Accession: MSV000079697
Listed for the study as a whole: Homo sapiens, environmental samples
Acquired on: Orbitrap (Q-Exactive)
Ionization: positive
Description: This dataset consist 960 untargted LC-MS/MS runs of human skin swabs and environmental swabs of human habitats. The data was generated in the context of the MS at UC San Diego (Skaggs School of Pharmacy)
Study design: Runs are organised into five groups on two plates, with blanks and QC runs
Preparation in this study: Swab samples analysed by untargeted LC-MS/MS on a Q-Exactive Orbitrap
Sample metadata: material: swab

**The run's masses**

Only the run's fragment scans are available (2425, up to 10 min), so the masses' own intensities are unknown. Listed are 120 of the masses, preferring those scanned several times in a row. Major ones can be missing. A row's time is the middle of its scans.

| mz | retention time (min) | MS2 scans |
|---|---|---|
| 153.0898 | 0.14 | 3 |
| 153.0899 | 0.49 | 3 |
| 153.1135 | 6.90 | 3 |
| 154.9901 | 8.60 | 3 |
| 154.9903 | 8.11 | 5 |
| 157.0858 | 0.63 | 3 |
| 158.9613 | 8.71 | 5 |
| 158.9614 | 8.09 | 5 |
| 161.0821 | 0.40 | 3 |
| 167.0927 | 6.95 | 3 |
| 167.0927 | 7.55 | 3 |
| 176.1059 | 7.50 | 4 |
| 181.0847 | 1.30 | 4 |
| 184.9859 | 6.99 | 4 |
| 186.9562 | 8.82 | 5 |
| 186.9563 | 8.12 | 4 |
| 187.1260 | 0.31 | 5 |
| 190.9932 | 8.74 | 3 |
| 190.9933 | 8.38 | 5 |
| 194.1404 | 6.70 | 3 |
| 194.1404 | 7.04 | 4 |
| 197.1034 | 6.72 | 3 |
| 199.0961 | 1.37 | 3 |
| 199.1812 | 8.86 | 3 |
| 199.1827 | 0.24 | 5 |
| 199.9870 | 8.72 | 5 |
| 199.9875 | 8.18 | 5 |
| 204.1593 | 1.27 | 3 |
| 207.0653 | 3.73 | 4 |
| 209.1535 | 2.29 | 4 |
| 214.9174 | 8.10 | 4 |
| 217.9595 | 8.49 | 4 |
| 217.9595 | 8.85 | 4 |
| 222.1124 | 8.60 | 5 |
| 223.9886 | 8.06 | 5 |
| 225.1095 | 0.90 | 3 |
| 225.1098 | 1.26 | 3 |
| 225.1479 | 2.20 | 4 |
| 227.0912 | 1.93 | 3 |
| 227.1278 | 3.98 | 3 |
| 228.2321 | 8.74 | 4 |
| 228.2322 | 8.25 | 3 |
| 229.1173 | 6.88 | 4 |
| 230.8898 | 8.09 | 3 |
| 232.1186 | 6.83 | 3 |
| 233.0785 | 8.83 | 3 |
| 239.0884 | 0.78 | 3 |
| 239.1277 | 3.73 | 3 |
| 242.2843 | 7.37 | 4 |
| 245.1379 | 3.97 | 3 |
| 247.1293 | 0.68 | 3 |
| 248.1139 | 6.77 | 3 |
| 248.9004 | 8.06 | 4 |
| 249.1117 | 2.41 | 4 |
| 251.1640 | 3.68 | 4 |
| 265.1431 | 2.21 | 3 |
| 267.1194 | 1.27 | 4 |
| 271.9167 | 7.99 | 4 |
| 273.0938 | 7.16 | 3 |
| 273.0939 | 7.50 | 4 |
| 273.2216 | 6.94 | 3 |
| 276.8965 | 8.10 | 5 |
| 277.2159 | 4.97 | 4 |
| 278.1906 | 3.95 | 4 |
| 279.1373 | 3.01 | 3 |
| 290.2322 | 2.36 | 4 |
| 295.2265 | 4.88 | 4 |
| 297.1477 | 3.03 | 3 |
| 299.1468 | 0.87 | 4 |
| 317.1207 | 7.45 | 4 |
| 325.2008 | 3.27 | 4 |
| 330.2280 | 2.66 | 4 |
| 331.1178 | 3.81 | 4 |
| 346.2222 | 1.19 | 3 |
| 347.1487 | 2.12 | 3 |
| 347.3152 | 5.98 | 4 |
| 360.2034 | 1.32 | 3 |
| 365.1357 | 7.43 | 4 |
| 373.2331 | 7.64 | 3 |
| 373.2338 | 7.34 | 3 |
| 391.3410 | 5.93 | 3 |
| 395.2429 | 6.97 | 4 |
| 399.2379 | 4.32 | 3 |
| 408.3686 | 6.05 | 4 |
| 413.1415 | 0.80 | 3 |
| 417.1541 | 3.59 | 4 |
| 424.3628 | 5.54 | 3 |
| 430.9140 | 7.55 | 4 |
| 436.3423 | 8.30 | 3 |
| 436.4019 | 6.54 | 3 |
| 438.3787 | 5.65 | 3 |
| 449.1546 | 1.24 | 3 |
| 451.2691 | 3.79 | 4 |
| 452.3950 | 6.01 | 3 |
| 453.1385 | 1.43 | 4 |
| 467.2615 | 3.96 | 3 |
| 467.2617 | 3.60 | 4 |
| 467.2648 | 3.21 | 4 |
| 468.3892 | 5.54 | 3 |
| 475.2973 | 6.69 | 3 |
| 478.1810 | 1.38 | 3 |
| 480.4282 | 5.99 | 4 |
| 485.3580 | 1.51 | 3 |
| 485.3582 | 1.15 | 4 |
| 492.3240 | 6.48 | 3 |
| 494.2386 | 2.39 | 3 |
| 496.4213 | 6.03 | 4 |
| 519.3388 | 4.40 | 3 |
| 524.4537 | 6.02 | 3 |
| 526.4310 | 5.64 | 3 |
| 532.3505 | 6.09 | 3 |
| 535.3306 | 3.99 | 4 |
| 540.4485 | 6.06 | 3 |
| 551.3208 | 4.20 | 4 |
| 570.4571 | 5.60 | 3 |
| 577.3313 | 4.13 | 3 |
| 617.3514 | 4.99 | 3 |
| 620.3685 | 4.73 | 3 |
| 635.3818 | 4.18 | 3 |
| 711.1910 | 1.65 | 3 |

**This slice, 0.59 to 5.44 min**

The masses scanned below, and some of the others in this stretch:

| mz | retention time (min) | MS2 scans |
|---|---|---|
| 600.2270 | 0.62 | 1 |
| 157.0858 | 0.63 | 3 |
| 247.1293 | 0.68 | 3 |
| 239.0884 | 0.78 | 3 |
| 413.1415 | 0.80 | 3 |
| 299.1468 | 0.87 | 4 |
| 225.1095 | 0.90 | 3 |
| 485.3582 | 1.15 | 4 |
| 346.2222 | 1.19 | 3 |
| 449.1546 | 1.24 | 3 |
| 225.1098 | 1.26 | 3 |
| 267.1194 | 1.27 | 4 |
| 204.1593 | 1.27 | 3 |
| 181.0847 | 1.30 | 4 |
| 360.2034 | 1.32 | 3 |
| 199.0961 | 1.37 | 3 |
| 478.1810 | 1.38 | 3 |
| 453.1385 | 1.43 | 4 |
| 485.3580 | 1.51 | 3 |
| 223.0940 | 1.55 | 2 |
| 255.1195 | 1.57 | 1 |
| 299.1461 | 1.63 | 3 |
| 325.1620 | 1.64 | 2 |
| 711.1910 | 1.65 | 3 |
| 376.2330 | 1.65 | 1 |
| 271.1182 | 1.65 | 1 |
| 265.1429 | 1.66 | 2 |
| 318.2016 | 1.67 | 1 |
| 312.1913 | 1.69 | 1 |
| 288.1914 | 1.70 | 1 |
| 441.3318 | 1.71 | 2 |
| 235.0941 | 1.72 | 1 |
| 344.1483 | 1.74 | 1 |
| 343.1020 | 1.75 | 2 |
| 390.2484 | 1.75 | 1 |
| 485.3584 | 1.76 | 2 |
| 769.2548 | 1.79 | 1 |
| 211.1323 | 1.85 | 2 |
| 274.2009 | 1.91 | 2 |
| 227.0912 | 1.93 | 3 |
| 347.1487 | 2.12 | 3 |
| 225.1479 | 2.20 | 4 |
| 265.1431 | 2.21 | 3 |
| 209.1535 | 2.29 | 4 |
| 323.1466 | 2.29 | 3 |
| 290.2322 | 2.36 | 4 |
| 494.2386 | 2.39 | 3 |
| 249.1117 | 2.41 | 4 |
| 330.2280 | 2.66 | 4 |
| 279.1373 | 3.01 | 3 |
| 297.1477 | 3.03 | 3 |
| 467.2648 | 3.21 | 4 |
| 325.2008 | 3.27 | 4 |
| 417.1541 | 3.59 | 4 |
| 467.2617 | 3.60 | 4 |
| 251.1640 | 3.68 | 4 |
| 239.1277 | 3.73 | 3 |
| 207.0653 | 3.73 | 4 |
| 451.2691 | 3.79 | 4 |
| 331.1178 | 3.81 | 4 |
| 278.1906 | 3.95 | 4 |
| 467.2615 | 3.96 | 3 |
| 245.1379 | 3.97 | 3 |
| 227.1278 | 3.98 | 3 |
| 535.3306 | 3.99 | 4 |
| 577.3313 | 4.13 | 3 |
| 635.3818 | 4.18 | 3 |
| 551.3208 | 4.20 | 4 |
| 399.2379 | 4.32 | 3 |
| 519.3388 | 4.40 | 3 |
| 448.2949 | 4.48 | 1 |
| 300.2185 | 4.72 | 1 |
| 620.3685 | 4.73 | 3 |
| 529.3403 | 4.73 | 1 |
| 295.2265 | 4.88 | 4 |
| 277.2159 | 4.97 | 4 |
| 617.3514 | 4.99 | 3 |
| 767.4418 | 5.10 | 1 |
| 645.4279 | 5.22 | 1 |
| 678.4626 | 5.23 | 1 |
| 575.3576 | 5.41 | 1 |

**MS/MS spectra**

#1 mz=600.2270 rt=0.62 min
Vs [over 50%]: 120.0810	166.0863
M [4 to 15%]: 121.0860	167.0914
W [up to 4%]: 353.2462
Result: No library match. Formula candidates: C27H38NO14+, score 0.36. Fragments with one fitting formula: 120.0810 C8H10N+.

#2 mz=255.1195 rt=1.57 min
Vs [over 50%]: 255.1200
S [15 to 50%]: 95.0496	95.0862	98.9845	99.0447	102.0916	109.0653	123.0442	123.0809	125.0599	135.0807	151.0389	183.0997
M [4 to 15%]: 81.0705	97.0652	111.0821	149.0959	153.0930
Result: Best ion formula, uncertain: C11H20NaO5+. This ion alone may not settle the call.

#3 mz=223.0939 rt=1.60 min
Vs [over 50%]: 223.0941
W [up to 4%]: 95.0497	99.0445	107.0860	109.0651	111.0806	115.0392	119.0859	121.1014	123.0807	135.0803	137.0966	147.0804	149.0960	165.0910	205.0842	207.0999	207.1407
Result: Best ion formula, uncertain: C10H16NaO4+. (p = 0.69).
Fragment ions: 95.0497: C6H7O+; 99.0445: C5H7O2+; 107.0860: C8H11+; 109.0651: C7H9O+; 111.0806: C7H11O+; 115.0392: C5H7O3+; 119.0859: C9H11+; 137.0966: C9H13O+; 147.0804: C10H11O+; 149.0960: C10H13O+; 165.0910: C10H13O2+; 205.0842: C10H14NaO3+; 223.0941: C10H16NaO4+ (precursor)

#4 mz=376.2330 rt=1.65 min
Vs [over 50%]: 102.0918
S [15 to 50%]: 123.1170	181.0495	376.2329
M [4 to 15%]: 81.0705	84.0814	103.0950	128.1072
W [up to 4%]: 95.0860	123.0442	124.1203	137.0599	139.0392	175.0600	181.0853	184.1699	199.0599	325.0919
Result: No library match. Formula candidates: C18H34NO7+, score 0.87. Assuming C18H34NO7+: fragment formulas: 181.0495 C9H9O4+, 123.1170 C9H15+, 81.0705 C6H9+.

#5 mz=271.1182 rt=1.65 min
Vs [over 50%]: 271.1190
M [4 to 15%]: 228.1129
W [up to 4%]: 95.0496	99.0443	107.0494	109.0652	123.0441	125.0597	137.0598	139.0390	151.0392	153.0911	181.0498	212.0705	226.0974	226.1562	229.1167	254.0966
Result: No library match. No formula scored well. Mass differences fit HNCO to 228.1129, CH3NO to 226.0974, C6H10O4 to 125.0597, C6H10O5 to 109.0652. Fragments with one fitting formula: 139.0390 C7H7O3+, 125.0597 C7H9O2+, 123.0441 C7H7O2+, 109.0652 C7H9O+, 107.0494 C7H7O+, 99.0443 C5H7O2+, 95.0496 C6H7O+.

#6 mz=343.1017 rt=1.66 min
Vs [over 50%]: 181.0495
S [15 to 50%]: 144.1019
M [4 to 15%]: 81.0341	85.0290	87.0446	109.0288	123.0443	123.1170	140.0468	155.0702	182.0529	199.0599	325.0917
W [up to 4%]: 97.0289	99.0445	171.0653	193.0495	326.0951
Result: [M+H-H2O]+ of C15H20O10; a weak lead is COc1cc(C(=O)OCC2OC(O)C(O)C(O)C2O)cc(OC)c1O or something close to it. (p = 0.60).
Fragment ions: 81.0341: C5H5O+; 85.0290: C4H5O2+; 87.0446: C4H7O2+; 109.0288: C6H5O2+; 123.0443: C7H7O2+; 123.1170: C9H15+; 155.0702: C8H11O3+; 181.0495: C9H9O4+; 199.0599: C9H11O5+; 325.0917: C15H17O8+

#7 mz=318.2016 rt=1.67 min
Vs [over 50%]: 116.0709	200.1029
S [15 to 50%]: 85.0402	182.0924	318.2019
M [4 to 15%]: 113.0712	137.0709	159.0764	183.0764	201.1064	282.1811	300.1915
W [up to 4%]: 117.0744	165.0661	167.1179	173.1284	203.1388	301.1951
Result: Best ion formula, uncertain: C14H28N3O5+. (p = 0.61).
Fragment ions: 85.0402: C3H5N2O+; 113.0712: C5H9N2O+; 116.0709: C5H10NO2+; 137.0709: C7H9N2O+; 159.0764: C6H11N2O3+; 200.1029: C8H14N3O3+; 282.1811: C14H24N3O3+; 300.1915: C14H26N3O4+; 318.2019: C14H28N3O5+ (precursor)

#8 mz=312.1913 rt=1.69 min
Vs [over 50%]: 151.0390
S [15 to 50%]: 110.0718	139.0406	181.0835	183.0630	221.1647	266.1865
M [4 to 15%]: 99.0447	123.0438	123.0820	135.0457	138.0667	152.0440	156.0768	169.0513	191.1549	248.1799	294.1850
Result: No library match. No formula scored well. Mass differences fit CH2O2 to 266.1865. Fragments with one fitting formula: 156.0768 C6H10N3O2+, 123.0438 C7H7O2+, 99.0447 C5H7O2+.

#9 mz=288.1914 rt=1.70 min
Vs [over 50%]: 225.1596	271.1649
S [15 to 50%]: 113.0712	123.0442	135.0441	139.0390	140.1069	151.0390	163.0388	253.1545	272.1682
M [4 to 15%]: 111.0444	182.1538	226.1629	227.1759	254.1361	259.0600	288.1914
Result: Ion C13H26N3O4+, likely [M+H]+ of C13H25N3O4; structure open. (p = 0.87). Likely class: Carboxylic acids and derivatives.
Fragment ions: 111.0444: C6H7O2+; 113.0712: C5H9N2O+; 123.0442: C7H7O2+; 135.0441: C8H7O2+; 139.0390: C7H7O3+; 140.1069: C8H14NO+; 151.0390: C8H7O3+; 182.1538: C11H20NO+; 225.1596: C12H21N2O2+; 227.1759: C12H23N2O2+; 253.1545: C13H21N2O3+; 271.1649: C13H23N2O4+; 288.1914: C13H26N3O4+ (precursor)
Structure candidates for C13H25N3O4 [M+H]+, most likely first: Citrulline-C7:0, CCCCCCC(=O)NC(CCCNC(N)=O)C(=O)O (in silico) 0.10; other 0.90

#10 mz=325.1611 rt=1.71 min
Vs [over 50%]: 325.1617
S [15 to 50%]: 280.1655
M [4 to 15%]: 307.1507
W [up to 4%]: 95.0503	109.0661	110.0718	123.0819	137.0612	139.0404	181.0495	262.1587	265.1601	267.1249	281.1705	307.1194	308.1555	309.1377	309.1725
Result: Ion C15H26NaO6+, likely [M+Na]+ of C15H26O6; structure open. This scan alone may not settle the call. (p = 0.72).
Fragment ions: 307.1507: C15H24NaO5+; 325.1617: C15H26NaO6+ (precursor)

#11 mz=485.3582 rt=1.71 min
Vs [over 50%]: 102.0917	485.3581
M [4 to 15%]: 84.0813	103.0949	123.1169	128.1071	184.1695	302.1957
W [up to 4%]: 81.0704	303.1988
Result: [M+H]+ of C26H48N2O6, probably CC1(C)CC(OC(=O)CCC(=O)OC2CC(C)(C)N(CCO)C(C)(C)C2)CC(C)(C)N1CCO. (p = 0.72). Likely class: Piperidines.
Fragment ions: 84.0813: C5H10N+ tetrahydropyridinium (piperidine type); 102.0917: C5H12NO+; 123.1169: C9H15+; 128.1071: C7H14NO+; 184.1695: C11H22NO+ (piece *C1CC(C)(C)N(CCO)C(C)(C)C1); 302.1957: C15H28NO5+ (piece *OC(=O)CCC(=O)OC1CC(C)(C)N(CCO)C(C)(C)C1); 485.3581: C26H49N2O6+ (precursor)
Structure candidates for C26H48N2O6 [M+H]+, most likely first: CC1(C)CC(OC(=O)CCC(=O)OC2CC(C)(C)N(CCO)C(C)(C)C2)CC(C)(C)N1CCO 0.72; CCON1C(C)(C)CC(OC(=O)CCC(=O)OC2CC(C)(C)N(OCC)C(C)(C)C2)CC1(C)C 0.04; other 0.24

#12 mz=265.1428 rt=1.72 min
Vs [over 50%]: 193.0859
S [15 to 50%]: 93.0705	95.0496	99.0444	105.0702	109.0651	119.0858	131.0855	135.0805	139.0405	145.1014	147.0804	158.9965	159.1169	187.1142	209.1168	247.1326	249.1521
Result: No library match. No formula scored well. Mass differences fit H2O to 247.1326, C6H10O4 to 119.0858. Fragments with one fitting formula: 159.1169 C12H15+, 145.1014 C11H13+, 131.0855 C10H11+, 119.0858 C9H11+, 109.0651 C7H9O+, 105.0702 C8H9+, 99.0444 C5H7O2+, 95.0496 C6H7O+, 93.0705 C7H9+.

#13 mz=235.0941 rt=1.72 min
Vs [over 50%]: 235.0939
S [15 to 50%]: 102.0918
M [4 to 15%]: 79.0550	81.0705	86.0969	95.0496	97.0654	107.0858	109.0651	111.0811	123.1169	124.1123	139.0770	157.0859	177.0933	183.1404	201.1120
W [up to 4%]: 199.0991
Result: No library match. No formula scored well. Fragments with one fitting formula: 157.0859 C8H13O3+, 123.1169 C9H15+, 111.0811 C7H11O+, 109.0651 C7H9O+, 107.0858 C8H11+, 102.0918 C5H12NO+, 97.0654 C6H9O+, 95.0496 C6H7O+, 86.0969 C5H12N+, 81.0705 C6H9+.

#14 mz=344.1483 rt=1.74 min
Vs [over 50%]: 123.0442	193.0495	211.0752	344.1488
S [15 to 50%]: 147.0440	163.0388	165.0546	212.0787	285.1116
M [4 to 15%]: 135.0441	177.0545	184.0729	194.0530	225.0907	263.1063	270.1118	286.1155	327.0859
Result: Reads as calcium adduct ion (CaC13H26N3O5+). (p = 0.60)

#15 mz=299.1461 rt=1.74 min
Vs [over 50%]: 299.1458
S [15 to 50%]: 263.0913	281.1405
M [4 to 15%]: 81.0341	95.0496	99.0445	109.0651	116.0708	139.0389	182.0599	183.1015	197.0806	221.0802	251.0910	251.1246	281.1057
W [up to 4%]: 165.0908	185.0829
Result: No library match. No formula scored well. Fragments with one fitting formula: 116.0708 C5H10NO2+, 109.0651 C7H9O+, 99.0445 C5H7O2+, 95.0496 C6H7O+, 81.0341 C5H5O+.

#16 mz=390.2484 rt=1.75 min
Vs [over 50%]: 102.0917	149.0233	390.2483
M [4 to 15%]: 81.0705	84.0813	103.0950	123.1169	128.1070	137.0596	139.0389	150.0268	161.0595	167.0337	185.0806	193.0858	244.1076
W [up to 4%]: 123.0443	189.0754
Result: Ion C19H36NO7+, likely [M+H]+ of C19H35NO7; structure open. (p = 0.78).
Fragment ions: 81.0705: C6H9+; 84.0813: C5H10N+; 102.0917: C5H12NO+; 123.1169: C9H15+; 128.1070: C7H14NO+; 137.0596: C8H9O2+; 139.0389: C7H7O3+; 149.0233: C8H5O3+; 161.0595: C10H9O2+; 167.0337: C8H7O4+; 185.0806: C9H13O4+; 193.0858: C11H13O3+; 390.2483: C19H36NO7+ (precursor)
Structure candidates for C19H35NO7 [M+H]+, most likely first: CC1(C)CC(OC(=O)CCC(=O)OCCOCCO)CC(C)(C)N1CCO (in silico) 0.13; other 0.87

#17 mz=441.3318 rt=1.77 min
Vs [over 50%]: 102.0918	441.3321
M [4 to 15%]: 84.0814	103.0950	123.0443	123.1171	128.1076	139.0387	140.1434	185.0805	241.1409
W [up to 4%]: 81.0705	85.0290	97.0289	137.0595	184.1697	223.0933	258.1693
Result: Ion C24H45N2O5+, likely [M+H]+ of C24H44N2O5; structure open. (p = 0.88). Likely class: Piperidines.
Fragment ions: 84.0814: C5H10N+; 102.0918: C5H12NO+; 123.0443: C7H7O2+; 123.1171: C9H15+; 128.1076: C7H14NO+; 139.0387: C7H7O3+; 140.1434: C9H18N+; 185.0805: C9H13O4+; 441.3321: C24H45N2O5+ (precursor)
Structure candidates for C24H44N2O5 [M+H]+, most likely first: CC1(C)CC(OC(=O)CCC(=O)OC2CC(C)(C)N(CCO)C(C)(C)C2)CC(C)(C)N1 (in silico) 0.16; other 0.84

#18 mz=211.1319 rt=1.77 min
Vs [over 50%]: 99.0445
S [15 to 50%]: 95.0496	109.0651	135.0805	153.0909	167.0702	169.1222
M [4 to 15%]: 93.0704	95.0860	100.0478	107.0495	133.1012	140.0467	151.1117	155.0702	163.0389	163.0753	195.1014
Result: Ion C12H19O3+, likely [M+H]+ of C12H18O3; structure open. (p = 0.88).
Fragment ions: 93.0704: C7H9+; 95.0496: C6H7O+; 95.0860: C7H11+; 99.0445: C5H7O2+; 107.0495: C7H7O+; 109.0651: C7H9O+; 133.1012: C10H13+; 151.1117: C10H15O+; 153.0909: C9H13O2+; 155.0702: C8H11O3+; 163.0753: C10H11O2+; 167.0702: C9H11O3+; 169.1222: C10H17O2+; 195.1014: C11H15O3+

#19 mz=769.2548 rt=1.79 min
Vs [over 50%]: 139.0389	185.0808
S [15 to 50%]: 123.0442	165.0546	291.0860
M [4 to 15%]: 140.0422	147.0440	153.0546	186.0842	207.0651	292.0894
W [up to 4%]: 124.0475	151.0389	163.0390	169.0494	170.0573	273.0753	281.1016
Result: Best ion formula, uncertain: C35H45O19+. (p = 0.67).
Fragment ions: 123.0442: C7H7O2+; 139.0389: C7H7O3+; 147.0440: C9H7O2+; 153.0546: C8H9O3+; 165.0546: C9H9O3+; 185.0808: C9H13O4+; 207.0651: C11H11O4+; 291.0860: C15H15O6+

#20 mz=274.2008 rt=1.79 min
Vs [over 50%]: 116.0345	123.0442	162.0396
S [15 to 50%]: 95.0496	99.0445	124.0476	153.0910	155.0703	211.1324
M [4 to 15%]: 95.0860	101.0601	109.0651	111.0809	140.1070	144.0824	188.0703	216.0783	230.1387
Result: Best ion formula, uncertain: C14H28NO4+. This scan alone may not settle the call. (p = 0.81).
Fragment ions: 95.0496: C6H7O+; 95.0860: C7H11+; 99.0445: C5H7O2+; 101.0601: C5H9O2+; 109.0651: C7H9O+; 111.0809: C7H11O+; 116.0345: C4H6NO3+; 123.0442: C7H7O2+; 140.1070: C8H14NO+; 211.1324: C12H19O3+; 230.1387: C11H20NO4+

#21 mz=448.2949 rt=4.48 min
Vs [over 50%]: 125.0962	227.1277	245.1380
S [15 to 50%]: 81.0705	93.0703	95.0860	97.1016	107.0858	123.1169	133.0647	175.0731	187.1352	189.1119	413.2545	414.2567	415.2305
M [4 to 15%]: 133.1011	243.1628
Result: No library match. No formula scored well. Fragments with one fitting formula: 133.1011 C10H13+, 123.1169 C9H15+, 107.0858 C8H11+, 97.1016 C7H13+, 95.0860 C7H11+, 93.0703 C7H9+, 81.0705 C6H9+.

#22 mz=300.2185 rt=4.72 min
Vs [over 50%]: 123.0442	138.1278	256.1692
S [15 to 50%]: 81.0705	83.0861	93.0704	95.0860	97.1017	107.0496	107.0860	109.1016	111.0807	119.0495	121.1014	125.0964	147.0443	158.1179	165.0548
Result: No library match. No formula scored well. Fragments with one fitting formula: 158.1179 C8H16NO2+, 138.1278 C9H16N+, 111.0807 C7H11O+, 109.1016 C8H13+, 107.0860 C8H11+, 97.1017 C7H13+, 95.0860 C7H11+, 93.0704 C7H9+, 83.0861 C6H11+, 81.0705 C6H9+.

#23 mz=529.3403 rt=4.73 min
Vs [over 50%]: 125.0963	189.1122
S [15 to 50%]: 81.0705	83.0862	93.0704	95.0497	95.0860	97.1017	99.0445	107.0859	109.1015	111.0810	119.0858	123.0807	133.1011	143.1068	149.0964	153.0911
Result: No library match. No formula scored well. Fragments with one fitting formula: 149.0964 C10H13O+, 143.1068 C8H15O2+, 133.1011 C10H13+, 119.0858 C9H11+, 111.0810 C7H11O+, 109.1015 C8H13+, 107.0859 C8H11+, 99.0445 C5H7O2+, 97.1017 C7H13+, 95.0860 C7H11+, 95.0497 C6H7O+, 93.0704 C7H9+, 83.0862 C6H11+, 81.0705 C6H9+.

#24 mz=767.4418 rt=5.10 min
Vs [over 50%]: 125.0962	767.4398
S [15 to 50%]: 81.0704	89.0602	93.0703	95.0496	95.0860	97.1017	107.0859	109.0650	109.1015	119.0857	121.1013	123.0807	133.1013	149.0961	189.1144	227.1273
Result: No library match. No formula scored well. Fragments with one fitting formula: 149.0961 C10H13O+, 133.1013 C10H13+, 119.0857 C9H11+, 109.1015 C8H13+, 109.0650 C7H9O+, 107.0859 C8H11+, 97.1017 C7H13+, 95.0860 C7H11+, 95.0496 C6H7O+, 93.0703 C7H9+, 89.0602 C4H9O2+, 81.0704 C6H9+.

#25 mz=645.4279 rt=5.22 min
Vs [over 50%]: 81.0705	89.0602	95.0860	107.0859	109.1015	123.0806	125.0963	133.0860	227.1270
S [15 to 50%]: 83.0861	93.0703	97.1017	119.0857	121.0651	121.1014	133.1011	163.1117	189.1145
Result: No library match. No formula scored well. Fragments with one fitting formula: 163.1117 C11H15O+, 133.1011 C10H13+, 133.0860 C6H13O3+, 121.0651 C8H9O+, 119.0857 C9H11+, 109.1015 C8H13+, 107.0859 C8H11+, 97.1017 C7H13+, 95.0860 C7H11+, 93.0703 C7H9+, 89.0602 C4H9O2+, 83.0861 C6H11+, 81.0705 C6H9+.

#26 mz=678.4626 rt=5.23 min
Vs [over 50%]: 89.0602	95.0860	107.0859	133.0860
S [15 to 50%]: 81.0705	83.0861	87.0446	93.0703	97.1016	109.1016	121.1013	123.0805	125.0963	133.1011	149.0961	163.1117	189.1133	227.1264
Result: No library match. No formula scored well. Fragments with one fitting formula: 163.1117 C11H15O+, 149.0961 C10H13O+, 133.1011 C10H13+, 133.0860 C6H13O3+, 109.1016 C8H13+, 107.0859 C8H11+, 97.1016 C7H13+, 95.0860 C7H11+, 93.0703 C7H9+, 89.0602 C4H9O2+, 87.0446 C4H7O2+, 83.0861 C6H11+, 81.0705 C6H9+.

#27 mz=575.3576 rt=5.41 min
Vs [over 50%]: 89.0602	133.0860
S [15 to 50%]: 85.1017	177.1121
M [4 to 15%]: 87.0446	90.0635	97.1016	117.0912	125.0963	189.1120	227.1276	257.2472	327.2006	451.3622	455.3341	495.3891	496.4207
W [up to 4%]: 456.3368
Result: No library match. No formula scored well. Fragments with one fitting formula: 133.0860 C6H13O3+, 97.1016 C7H13+, 89.0602 C4H9O2+, 85.1017 C6H13+.

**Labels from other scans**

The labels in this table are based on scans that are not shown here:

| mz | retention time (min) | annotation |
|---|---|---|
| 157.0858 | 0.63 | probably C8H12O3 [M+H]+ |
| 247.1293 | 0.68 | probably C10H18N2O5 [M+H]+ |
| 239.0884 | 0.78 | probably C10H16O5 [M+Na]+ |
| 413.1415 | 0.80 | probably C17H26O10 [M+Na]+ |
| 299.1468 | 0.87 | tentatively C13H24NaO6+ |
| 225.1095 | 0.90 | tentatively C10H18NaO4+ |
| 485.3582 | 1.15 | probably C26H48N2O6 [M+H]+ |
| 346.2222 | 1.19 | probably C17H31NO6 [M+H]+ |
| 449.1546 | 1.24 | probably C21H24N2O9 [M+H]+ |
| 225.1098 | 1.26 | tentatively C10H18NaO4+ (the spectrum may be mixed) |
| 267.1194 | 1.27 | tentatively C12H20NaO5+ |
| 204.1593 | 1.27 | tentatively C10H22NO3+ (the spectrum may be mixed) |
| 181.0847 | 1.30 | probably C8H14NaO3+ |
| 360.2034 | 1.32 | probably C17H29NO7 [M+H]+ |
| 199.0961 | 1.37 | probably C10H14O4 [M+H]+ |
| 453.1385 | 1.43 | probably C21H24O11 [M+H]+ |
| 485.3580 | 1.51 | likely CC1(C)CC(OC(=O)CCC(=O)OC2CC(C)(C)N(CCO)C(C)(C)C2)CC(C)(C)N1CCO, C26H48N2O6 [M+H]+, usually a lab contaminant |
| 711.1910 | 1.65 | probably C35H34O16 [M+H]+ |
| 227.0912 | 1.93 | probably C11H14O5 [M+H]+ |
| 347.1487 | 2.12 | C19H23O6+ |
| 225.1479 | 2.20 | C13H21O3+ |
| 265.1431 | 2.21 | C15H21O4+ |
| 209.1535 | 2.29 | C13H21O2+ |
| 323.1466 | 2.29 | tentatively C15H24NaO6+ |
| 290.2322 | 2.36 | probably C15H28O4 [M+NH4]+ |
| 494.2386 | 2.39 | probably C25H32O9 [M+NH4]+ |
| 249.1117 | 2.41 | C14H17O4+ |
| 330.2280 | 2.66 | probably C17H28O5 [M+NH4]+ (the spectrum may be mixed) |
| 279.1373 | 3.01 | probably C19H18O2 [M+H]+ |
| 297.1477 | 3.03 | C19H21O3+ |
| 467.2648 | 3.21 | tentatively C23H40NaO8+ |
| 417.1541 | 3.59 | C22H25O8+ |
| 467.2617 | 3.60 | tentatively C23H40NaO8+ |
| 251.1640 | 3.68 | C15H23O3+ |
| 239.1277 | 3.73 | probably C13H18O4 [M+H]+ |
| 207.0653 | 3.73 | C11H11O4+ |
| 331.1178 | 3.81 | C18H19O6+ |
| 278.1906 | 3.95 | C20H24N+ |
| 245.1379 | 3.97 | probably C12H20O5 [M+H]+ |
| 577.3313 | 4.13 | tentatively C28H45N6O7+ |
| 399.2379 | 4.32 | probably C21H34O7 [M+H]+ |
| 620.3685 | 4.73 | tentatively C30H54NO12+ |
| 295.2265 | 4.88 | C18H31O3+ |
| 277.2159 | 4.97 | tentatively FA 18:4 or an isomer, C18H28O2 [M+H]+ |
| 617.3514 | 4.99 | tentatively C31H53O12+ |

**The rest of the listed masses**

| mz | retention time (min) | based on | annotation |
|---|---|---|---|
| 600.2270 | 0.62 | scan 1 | not assigned |
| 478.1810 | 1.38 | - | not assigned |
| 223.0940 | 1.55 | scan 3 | tentatively C10H16NaO4+ |
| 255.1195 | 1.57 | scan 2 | tentatively C11H20NaO5+ |
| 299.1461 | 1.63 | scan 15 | not assigned |
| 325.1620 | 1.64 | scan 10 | probably C15H26O6 [M+Na]+ |
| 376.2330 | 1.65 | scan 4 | not assigned |
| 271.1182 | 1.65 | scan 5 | not assigned |
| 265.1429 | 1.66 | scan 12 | not assigned |
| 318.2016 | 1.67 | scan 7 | tentatively C14H28N3O5+ |
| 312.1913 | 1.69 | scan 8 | not assigned |
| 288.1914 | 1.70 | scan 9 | probably C13H25N3O4 [M+H]+ |
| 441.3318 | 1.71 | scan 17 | probably C24H44N2O5 [M+H]+ |
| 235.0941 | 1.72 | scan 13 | not assigned |
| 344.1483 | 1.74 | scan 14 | probably a calcium adduct ion |
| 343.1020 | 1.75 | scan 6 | tentatively COc1cc(C(=O)OCC2OC(O)C(O)C(O)C2O)cc(OC)c1O or an isomer, C15H20O10 [M+H-H2O]+ |
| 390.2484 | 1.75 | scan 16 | probably C19H35NO7 [M+H]+ |
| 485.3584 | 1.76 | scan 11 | likely CC1(C)CC(OC(=O)CCC(=O)OC2CC(C)(C)N(CCO)C(C)(C)C2)CC(C)(C)N1CCO, C26H48N2O6 [M+H]+, usually a lab contaminant |
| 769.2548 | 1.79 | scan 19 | tentatively C35H45O19+ |
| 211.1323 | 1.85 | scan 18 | probably C12H18O3 [M+H]+ |
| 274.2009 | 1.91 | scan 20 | tentatively C14H28NO4+ |
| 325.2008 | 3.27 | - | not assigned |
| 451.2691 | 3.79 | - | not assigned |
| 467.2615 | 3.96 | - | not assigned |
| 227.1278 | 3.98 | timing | probably [M+H-H2O]+ of the molecule that gives 245.1379 (C12H20O5) |
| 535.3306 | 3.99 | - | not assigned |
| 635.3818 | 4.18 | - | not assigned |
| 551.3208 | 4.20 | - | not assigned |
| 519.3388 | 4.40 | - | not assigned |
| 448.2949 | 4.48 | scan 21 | not assigned |
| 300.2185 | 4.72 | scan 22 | not assigned |
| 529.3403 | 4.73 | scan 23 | not assigned |
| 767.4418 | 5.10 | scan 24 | not assigned |
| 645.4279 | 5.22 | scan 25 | not assigned |
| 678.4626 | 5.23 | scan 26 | not assigned |
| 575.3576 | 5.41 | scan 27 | not assigned |

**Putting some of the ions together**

- At 3.97 min, 2 masses probably come from one molecule, C12H20O5: 245.1379 [M+H]+ and 227.1278 [M+H-H2O]+.